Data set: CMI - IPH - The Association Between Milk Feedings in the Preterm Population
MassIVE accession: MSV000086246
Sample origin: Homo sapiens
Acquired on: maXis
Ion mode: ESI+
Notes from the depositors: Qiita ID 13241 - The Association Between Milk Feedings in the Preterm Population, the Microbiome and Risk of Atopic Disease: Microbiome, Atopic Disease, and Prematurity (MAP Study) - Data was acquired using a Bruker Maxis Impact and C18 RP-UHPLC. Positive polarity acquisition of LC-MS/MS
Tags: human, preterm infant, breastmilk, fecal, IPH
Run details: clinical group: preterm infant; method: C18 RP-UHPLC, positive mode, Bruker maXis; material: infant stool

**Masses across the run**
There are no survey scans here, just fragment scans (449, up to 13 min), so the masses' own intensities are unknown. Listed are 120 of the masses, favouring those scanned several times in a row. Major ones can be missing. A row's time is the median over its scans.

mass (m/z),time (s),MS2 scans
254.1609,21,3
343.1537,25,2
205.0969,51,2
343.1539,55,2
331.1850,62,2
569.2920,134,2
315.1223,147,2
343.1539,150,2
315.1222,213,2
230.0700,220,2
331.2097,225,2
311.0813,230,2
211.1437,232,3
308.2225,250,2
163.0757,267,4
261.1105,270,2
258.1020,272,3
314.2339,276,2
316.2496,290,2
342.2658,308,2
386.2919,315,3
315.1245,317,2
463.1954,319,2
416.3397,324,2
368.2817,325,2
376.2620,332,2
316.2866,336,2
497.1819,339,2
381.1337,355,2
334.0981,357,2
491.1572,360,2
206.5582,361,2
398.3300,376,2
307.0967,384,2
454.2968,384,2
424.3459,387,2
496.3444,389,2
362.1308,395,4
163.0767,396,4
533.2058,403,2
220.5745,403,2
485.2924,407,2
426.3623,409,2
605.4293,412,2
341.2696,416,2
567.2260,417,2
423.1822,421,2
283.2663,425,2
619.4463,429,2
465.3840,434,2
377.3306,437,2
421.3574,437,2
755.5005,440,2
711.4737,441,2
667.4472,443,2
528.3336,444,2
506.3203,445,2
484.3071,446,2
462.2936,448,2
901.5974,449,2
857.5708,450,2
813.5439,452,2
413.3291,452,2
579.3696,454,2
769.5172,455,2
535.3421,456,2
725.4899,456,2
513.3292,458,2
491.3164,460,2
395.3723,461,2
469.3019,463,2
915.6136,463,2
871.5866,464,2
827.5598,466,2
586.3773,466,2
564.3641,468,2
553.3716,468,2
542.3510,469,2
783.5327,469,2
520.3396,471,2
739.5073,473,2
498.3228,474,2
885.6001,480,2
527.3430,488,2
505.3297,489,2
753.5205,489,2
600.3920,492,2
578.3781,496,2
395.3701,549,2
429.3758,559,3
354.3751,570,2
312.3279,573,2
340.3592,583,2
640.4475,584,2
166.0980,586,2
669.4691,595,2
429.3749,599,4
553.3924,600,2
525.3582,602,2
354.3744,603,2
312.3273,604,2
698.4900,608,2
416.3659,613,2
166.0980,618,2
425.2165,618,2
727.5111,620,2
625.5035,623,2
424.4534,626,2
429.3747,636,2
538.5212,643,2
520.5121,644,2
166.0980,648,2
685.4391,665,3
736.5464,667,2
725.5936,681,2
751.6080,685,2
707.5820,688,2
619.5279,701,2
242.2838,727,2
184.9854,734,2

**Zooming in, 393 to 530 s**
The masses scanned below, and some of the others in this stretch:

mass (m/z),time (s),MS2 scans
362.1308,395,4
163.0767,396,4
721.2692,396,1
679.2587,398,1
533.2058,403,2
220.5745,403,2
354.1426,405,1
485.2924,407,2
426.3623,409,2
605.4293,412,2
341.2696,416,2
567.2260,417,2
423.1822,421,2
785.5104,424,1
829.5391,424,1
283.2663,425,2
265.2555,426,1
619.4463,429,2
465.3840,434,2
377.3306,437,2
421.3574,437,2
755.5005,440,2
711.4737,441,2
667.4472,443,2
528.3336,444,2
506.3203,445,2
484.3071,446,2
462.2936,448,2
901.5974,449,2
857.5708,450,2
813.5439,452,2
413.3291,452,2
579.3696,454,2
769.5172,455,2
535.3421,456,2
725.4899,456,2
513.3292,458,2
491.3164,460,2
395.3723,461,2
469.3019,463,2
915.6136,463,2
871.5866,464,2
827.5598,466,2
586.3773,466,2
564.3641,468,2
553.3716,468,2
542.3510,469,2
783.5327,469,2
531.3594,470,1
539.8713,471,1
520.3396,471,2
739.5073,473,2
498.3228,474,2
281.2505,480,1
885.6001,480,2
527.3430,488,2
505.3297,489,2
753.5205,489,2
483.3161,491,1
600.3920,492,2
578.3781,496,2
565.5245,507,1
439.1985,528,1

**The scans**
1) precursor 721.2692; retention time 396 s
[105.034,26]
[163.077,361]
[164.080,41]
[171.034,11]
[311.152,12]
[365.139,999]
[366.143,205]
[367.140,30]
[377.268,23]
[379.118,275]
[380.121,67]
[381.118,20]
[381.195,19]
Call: Candidate ion formulas, none certain: C33H46NaO16+, score 0.16. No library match.

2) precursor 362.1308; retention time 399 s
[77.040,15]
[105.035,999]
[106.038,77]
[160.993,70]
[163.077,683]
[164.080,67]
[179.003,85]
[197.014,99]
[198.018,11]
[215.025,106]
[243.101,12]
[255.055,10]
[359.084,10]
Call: No confident formula. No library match.

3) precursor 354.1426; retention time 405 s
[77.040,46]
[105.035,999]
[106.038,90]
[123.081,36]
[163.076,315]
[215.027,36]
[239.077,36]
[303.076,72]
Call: No confident formula. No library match.

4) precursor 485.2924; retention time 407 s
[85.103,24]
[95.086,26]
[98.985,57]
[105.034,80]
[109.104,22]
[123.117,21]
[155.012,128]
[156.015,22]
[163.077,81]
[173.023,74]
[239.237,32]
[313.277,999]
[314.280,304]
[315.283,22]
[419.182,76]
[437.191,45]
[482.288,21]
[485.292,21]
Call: A weak lead: LPG 16:0, C22H45O9P, [M+H]+.
Fragment ions:
m/z 485.292 precursor
m/z 313.277 C19H37O3+
m/z 163.077 C10H11O2+
m/z 105.034 C7H5O+
m/z 98.985 H4O4P+

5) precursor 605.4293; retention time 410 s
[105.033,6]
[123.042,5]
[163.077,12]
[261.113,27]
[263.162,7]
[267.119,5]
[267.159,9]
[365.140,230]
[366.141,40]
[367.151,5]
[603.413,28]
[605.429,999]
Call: Candidate ion formulas, none certain: C30H62NaO10+, score 0.12. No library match.

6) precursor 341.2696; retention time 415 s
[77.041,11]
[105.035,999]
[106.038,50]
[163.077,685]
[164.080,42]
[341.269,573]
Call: Candidate ion formulas, none certain: C20H37O4+, score 0.69. If right, neutral C20H36O4, [M+H]+. If C20H37O4+: assigned ions: 163.077 C10H11O2+, 105.035 C7H5O+. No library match.

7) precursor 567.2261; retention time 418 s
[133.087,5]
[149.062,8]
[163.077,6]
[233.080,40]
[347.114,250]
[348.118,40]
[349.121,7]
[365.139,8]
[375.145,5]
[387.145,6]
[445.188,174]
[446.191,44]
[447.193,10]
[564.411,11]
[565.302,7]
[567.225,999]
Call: Ion formula probably C29H36NaO10+. A better scan would help confirm this.

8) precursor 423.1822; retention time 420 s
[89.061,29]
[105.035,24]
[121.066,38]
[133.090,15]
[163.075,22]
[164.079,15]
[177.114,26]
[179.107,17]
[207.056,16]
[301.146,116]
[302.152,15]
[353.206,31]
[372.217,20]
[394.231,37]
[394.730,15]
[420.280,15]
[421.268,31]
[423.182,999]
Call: Ion formula probably C23H28NaO6+. A better scan would help confirm this.
Fragment ions:
m/z 423.182 precursor
m/z 301.146 C18H21O4+
m/z 179.107 C11H15O2+
m/z 121.066 C8H9O+
m/z 105.035 C7H5O+

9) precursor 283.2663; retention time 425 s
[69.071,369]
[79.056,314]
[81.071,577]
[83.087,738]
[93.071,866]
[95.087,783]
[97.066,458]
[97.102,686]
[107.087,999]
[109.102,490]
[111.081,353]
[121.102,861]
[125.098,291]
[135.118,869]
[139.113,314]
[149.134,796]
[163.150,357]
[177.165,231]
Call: Likely formula C18H34O2 ([M+H]+, ion C18H35O2+).
Fragment ions:
m/z 149.134 C11H17+
m/z 139.113 C9H15O+
m/z 135.118 C10H15+
m/z 125.098 C8H13O+
m/z 121.102 C9H13+
m/z 111.081 C7H11O+
m/z 109.102 C8H13+
m/z 107.087 C8H11+
m/z 97.102 C7H13+
m/z 97.066 C6H9O+
m/z 95.087 C7H11+
m/z 93.071 C7H9+
m/z 83.087 C6H11+
m/z 81.071 C6H9+
m/z 79.056 C6H7+
m/z 69.071 C5H9+

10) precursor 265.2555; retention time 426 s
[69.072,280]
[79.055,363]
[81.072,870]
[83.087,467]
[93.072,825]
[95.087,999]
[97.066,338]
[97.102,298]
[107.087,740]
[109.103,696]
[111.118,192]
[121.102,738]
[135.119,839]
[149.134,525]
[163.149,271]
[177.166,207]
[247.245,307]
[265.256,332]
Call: Comes out with scan 9, and together they fit one molecule, C18H34O2, as [M+H]+ there and [M+H-H2O]+ here. The ion is then C18H33O+.
Fragment ions:
m/z 265.256 precursor
m/z 247.245 C18H31+
m/z 177.166 C13H21+
m/z 163.149 C12H19+
m/z 149.134 C11H17+
m/z 135.119 C10H15+
m/z 121.102 C9H13+
m/z 111.118 C8H15+
m/z 109.103 C8H13+
m/z 107.087 C8H11+
m/z 97.102 C7H13+
m/z 97.066 C6H9O+
m/z 95.087 C7H11+
m/z 93.072 C7H9+
m/z 83.087 C6H11+
m/z 81.072 C6H9+
m/z 79.055 C6H7+
m/z 69.072 C5H9+

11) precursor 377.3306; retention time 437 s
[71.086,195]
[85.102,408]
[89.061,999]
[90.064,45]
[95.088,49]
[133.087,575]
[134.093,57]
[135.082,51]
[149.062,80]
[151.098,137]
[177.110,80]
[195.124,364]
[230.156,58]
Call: Likely formula C21H44O5 ([M+H]+, ion C21H45O5+).
Structure candidates for C21H44O5 [M+H]+, most likely first:
2-[2-[2-(2-tridecoxyethoxy)ethoxy]ethoxy]ethanol, CCCCCCCCCCCCCOCCOCCOCCOCCO 0.44
something else 0.56
Fragment ions:
m/z 195.124 C8H19O5+
m/z 151.098 C6H15O4+
m/z 135.082 C9H11O+
m/z 85.102 C6H13+
m/z 71.086 C5H11+

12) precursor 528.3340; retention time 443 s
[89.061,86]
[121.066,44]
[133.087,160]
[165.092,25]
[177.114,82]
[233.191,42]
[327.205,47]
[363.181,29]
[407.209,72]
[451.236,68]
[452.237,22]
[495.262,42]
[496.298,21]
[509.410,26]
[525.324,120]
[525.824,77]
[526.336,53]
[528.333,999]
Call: Fragments with one fitting formula: 89.061 C4H9O2+. Often a marker: 89.061 (polyethylene glycol unit); isomers are possible. No confident formula. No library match.

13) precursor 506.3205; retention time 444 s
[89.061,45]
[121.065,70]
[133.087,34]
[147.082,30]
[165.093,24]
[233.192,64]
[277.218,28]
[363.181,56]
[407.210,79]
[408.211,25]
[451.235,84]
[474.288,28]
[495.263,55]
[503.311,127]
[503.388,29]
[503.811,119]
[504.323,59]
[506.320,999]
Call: Fragments with one fitting formula: 89.061 C4H9O2+. Often a marker: 89.061 (polyethylene glycol unit); isomers are possible. No confident formula. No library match.

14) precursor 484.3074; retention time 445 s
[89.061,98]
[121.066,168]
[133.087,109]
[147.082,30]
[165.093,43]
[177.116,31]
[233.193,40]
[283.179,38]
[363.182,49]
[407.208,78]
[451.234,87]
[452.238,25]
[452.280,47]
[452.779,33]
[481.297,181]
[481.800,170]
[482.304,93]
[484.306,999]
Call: Losses from the precursor: CH4O to 452.280. Fragments with one fitting formula: 89.061 C4H9O2+. Often a marker: 89.061 (polyethylene glycol unit); isomers are possible. No confident formula. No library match.

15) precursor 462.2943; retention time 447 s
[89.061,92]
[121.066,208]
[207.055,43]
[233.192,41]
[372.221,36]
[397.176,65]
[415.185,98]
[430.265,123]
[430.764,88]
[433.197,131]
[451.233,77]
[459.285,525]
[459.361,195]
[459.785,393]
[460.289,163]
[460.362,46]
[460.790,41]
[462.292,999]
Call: Losses from the precursor: CH4O to 430.265. Fragments with one fitting formula: 89.061 C4H9O2+. Often a marker: 89.061 (polyethylene glycol unit); isomers are possible. No confident formula. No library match.

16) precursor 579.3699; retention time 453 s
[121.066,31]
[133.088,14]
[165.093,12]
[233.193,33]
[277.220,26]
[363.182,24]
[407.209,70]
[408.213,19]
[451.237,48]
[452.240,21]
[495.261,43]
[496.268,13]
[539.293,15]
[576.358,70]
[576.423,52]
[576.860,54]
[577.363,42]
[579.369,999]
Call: No confident formula. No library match.

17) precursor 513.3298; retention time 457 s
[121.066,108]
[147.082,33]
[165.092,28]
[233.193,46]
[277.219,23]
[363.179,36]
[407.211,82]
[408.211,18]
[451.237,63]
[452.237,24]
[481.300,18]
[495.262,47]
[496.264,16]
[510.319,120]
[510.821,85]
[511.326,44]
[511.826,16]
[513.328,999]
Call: Losses from the precursor: CH4O to 481.300. No confident formula. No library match.

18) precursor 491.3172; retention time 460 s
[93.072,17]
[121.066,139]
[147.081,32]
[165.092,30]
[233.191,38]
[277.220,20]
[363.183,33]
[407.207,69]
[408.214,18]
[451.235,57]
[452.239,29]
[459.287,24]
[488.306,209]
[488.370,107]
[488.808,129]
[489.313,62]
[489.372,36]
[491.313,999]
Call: Losses from the precursor: CH4O to 459.287. Fragments with one fitting formula: 93.072 C7H9+. No confident formula. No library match.

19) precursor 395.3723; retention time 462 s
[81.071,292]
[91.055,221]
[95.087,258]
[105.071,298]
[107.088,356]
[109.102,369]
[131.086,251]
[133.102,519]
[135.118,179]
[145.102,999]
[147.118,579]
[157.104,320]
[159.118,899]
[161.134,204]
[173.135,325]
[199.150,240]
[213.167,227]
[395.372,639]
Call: Likely formula C29H50O2 ([M+H-2H2O]+, ion C29H47+).
Fragment ions:
m/z 395.372 precursor
m/z 199.150 C15H19+
m/z 161.134 C12H17+
m/z 159.118 C12H15+
m/z 147.118 C11H15+
m/z 145.102 C11H13+
m/z 135.118 C10H15+
m/z 133.102 C10H13+
m/z 131.086 C10H11+
m/z 109.102 C8H13+
m/z 107.088 C8H11+
m/z 105.071 C8H9+
m/z 95.087 C7H11+
m/z 91.055 C7H7+
m/z 81.071 C6H9+

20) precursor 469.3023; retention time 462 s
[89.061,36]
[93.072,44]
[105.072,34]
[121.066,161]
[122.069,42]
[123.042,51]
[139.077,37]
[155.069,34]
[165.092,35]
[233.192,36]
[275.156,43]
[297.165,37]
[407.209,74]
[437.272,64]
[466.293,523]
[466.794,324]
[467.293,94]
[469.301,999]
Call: Losses from the precursor: CH4O to 437.272. Fragments with one fitting formula: 89.061 C4H9O2+. No confident formula. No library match.

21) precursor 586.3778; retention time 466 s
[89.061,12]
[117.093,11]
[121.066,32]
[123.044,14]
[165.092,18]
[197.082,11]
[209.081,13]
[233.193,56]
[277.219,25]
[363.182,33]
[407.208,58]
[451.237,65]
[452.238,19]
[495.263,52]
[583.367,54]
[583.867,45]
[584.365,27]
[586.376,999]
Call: Fragments with one fitting formula: 89.061 C4H9O2+. Often a marker: 89.061 (polyethylene glycol unit); isomers are possible. No confident formula. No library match.

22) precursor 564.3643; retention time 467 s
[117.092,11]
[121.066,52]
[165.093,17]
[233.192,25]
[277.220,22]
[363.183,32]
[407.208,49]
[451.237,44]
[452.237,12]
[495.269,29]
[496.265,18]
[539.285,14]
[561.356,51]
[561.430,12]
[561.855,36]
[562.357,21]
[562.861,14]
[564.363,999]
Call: No confident formula. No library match.

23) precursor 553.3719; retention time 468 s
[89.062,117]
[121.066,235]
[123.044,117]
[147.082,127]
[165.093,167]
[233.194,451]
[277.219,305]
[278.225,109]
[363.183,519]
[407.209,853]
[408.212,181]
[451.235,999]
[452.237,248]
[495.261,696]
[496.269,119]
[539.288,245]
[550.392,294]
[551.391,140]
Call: Fragments with one fitting formula: 89.062 C4H9O2+. No confident formula. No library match.

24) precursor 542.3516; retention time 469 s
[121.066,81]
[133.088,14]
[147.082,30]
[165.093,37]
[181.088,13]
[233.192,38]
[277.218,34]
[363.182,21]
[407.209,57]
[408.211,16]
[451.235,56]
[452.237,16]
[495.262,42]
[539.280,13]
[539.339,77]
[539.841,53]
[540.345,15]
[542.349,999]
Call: No confident formula. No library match.

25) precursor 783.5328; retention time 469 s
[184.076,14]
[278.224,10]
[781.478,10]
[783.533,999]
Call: A weak lead: PC 34:6;O, C42H72NO9P, [M+NH4]+.
Fragment ions:
m/z 783.533 precursor
m/z 184.076 C12H10NO+

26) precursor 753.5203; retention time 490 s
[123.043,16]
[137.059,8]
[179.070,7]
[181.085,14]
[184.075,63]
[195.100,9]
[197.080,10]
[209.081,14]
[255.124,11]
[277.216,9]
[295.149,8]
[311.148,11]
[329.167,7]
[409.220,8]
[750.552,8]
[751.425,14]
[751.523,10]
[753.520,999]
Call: Candidate ion formulas, none certain: C42H73O11+, score 0.18. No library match.

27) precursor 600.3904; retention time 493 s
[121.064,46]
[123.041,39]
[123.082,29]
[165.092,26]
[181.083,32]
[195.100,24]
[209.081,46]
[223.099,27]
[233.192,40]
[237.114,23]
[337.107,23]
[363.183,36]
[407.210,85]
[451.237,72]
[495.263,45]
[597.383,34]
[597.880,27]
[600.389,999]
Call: No confident formula. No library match.

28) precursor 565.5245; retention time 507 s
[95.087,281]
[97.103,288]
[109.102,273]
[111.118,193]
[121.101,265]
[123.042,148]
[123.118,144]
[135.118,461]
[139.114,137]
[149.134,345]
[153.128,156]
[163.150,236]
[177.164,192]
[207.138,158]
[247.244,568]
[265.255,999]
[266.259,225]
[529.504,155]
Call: The ion is C36H69O4+. A better scan would help confirm this.
Fragment ions:
m/z 529.504 C36H65O2+
m/z 265.255 C18H33O+
m/z 247.244 C18H31+
m/z 207.138 C13H19O2+
m/z 177.164 C13H21+
m/z 153.128 C10H17O+
m/z 149.134 C11H17+
m/z 139.114 C9H15O+
m/z 135.118 C10H15+
m/z 123.118 C9H15+
m/z 121.101 C9H13+
m/z 111.118 C8H15+
m/z 109.102 C8H13+
m/z 97.103 C7H13+
m/z 95.087 C7H11+

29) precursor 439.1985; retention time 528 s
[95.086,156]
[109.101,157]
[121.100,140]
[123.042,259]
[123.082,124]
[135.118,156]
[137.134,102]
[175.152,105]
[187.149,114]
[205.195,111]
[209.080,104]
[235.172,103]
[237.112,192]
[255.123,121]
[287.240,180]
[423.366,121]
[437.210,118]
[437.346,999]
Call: Fragments with one fitting formula: 137.134 C10H17+, 135.118 C10H15+, 95.086 C7H11+. No confident formula. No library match.

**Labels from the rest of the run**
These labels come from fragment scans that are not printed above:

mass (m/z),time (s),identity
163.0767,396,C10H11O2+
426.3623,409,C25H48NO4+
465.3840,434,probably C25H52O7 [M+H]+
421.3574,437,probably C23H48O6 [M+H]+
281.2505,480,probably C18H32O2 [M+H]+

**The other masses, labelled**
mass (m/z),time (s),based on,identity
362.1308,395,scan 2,unknown
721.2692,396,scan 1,unknown
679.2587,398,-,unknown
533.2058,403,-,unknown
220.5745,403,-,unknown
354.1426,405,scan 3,unknown
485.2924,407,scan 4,"tentatively LPG 16:0, C22H45O9P [M+H]+"
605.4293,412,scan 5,unknown
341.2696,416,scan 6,unknown
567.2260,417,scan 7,tentatively C29H36NaO10+
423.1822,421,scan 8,tentatively C23H28NaO6+
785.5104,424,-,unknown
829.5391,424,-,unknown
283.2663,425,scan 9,probably C18H34O2 [M+H]+
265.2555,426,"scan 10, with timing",probably [M+H-H2O]+ of the molecule that gives 283.2663 (C18H34O2)
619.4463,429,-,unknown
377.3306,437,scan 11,probably C21H44O5 [M+H]+
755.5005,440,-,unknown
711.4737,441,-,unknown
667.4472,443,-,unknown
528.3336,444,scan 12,unknown
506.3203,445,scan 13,unknown
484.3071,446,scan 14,unknown
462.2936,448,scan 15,unknown
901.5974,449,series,"likely an ethoxylated polymer, in a series 44.026 Da apart in neutral mass"
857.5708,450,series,"likely an ethoxylated polymer, in a series 44.026 Da apart in neutral mass"
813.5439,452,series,"likely an ethoxylated polymer, in a series 44.026 Da apart in neutral mass"
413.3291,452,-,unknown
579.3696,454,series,"likely an ethoxylated polymer, in a series 44.026 Da apart in neutral mass"
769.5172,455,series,"likely an ethoxylated polymer, in a series 44.026 Da apart in neutral mass"
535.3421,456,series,"likely an ethoxylated polymer, in a series 44.026 Da apart in neutral mass"
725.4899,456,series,"likely an ethoxylated polymer, in a series 44.026 Da apart in neutral mass"
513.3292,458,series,"likely an ethoxylated polymer, in a series 44.026 Da apart in neutral mass"
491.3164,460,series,"likely an ethoxylated polymer, in a series 44.026 Da apart in neutral mass"
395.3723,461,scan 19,probably C29H50O2 [M+H-2H2O]+
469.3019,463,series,"likely an ethoxylated polymer, in a series 44.026 Da apart in neutral mass"
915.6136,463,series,"likely an ethoxylated polymer, in a series 44.026 Da apart in neutral mass"
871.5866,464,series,"likely an ethoxylated polymer, in a series 44.026 Da apart in neutral mass"
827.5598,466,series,"likely an ethoxylated polymer, in a series 44.026 Da apart in neutral mass"
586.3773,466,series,"likely an ethoxylated polymer, in a series 44.026 Da apart in neutral mass"
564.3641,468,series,"likely an ethoxylated polymer, in a series 44.026 Da apart in neutral mass"
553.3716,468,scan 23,unknown
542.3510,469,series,"likely an ethoxylated polymer, in a series 44.026 Da apart in neutral mass"
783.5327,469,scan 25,"tentatively PC 34:6;O, C42H72NO9P [M+NH4]+"
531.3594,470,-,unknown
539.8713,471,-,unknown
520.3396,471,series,"likely an ethoxylated polymer, in a series 44.026 Da apart in neutral mass"
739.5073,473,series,"likely an ethoxylated polymer, in a series 44.026 Da apart in neutral mass"
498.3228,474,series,"likely an ethoxylated polymer, in a series 44.026 Da apart in neutral mass"
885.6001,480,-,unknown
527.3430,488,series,"likely an ethoxylated polymer, in a series 44.026 Da apart in neutral mass"
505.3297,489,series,"likely an ethoxylated polymer, in a series 44.026 Da apart in neutral mass"
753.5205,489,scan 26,unknown
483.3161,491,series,"likely an ethoxylated polymer, in a series 44.026 Da apart in neutral mass"
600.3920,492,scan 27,unknown
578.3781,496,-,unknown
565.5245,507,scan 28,probably C36H69O4+
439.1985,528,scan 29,unknown

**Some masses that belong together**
- At 425 s, 2 masses probably come from one molecule, C18H34O2: 283.2663 [M+H]+ and 265.2555 [M+H-H2O]+.